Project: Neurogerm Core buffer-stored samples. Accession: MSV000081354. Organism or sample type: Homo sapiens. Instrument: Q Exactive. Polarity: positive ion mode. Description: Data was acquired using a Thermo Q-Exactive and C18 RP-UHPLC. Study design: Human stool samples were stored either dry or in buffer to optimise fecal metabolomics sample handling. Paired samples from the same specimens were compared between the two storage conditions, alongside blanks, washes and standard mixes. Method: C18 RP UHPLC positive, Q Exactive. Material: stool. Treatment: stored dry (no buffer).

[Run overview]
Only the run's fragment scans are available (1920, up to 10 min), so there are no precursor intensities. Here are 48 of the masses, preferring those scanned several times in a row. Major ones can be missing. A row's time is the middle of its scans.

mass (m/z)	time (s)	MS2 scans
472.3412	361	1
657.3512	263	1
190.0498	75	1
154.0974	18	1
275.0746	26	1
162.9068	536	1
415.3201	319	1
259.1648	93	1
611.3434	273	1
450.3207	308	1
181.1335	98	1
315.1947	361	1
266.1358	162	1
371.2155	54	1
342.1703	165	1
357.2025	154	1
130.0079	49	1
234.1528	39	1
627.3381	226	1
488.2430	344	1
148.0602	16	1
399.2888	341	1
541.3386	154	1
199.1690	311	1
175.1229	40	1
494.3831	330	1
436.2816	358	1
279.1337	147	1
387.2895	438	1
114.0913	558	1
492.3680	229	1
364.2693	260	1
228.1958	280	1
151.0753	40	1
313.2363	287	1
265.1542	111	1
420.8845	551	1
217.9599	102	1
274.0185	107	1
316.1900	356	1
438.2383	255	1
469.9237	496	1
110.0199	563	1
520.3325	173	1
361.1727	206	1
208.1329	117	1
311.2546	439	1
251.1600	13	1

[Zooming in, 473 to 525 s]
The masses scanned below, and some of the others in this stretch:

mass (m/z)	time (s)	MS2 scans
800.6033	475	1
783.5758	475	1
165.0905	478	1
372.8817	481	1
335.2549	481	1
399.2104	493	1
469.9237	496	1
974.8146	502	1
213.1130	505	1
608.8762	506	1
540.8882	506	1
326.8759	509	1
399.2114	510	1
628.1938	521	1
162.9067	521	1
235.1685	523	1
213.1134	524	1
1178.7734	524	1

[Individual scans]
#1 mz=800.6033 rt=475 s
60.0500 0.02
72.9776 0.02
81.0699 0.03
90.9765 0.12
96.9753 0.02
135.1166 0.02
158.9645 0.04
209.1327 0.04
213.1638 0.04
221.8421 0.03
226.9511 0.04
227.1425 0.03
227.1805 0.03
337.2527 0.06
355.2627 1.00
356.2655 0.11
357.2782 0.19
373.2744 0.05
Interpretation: [M+NH4]+ of C48H78O8; a weak lead is CC(CCC(=O)OC1CCC2(C)C(C1)CC(O)C1C2CC(O)C2(C)C(C(C)CCC(=O)O)CCC12)C1CCC2C3C(O)CC4CC(O)CCC4(C)C3CCC12C or something close to it. (p = 0.52). Likely class: Steroids and steroid derivatives.
Peak formulas, by exact mass: 213.1638 = C16H21+ | 337.2527 = C24H33O+ | 355.2627 = C24H35O2+ | 357.2782 = C24H37O2+ | 373.2744 = C24H37O3+

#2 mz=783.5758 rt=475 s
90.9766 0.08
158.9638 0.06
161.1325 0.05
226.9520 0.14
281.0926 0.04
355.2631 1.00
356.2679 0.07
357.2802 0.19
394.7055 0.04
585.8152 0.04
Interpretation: Appears at about the same time as scan 1, and the two masses fit one molecule, C48H78O8, as [M+NH4]+ there and [M+H]+ here. The ion is then C48H79O8+.
Peak formulas, by exact mass: 161.1325 = C12H17+ | 355.2631 = C24H35O2+ | 357.2802 = C24H37O2+

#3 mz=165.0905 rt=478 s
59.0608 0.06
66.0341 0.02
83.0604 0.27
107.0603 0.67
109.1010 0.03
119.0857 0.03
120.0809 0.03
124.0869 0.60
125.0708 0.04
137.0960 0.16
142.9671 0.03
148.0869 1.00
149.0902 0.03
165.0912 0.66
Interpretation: C10H13O2+; most likely C10H12O2 as [M+H]+. No structure assigned.

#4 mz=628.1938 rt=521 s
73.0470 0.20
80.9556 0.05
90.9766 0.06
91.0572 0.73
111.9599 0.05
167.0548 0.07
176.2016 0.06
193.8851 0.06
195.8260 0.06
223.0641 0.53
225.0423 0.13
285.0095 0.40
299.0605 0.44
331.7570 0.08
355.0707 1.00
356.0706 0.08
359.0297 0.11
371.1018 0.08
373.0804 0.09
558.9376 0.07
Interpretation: Reads as siloxane background ion. (p = 0.95)

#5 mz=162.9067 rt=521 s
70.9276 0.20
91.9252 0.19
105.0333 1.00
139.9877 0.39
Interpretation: Reads as inorganic or metal-containing ion. (p = 0.65)

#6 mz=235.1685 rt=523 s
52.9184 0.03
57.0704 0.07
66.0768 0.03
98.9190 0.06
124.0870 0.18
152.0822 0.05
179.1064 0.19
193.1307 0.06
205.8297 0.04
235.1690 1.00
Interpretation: C15H23O2+; most likely C15H22O2 as [M+H]+. No structure assigned.

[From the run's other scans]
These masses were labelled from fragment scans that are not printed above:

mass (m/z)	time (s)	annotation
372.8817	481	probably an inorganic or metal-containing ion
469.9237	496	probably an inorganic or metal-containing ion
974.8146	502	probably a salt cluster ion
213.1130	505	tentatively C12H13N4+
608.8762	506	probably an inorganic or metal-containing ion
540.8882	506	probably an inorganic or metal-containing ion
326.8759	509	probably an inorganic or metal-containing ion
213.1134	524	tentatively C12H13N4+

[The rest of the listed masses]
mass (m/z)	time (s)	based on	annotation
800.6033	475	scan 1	tentatively CC(CCC(=O)OC1CCC2(C)C(C1)CC(O)C1C2CC(O)C2(C)C(C(C)CCC(=O)O)CCC12)C1CCC2C3C(O)CC4CC(O)CCC4(C)C3CCC12C or an isomer, C48H78O8 [M+NH4]+
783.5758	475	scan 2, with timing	probably [M+H]+ of the molecule that gives 800.6033 (C48H78O8)
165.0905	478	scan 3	probably C10H12O2 [M+H]+
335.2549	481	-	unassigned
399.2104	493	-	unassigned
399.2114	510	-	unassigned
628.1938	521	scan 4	probably a siloxane background ion
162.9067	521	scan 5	probably an inorganic or metal-containing ion
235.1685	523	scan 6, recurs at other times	probably C15H22O2 [M+H]+ (perhaps background, or a peak's tail)
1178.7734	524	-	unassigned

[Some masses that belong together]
- At 475 s, 2 masses probably come from one molecule, tentatively CC(CCC(=O)OC1CCC2(C)C(C1)CC(O)C1C2CC(O)C2(C)C(C(C)CCC(=O)O)CCC12)C1CCC2C3C(O)CC4CC(O)CCC4(C)C3CCC12C or an isomer (C48H78O8): 800.6033 [M+NH4]+ and 783.5758 [M+H]+.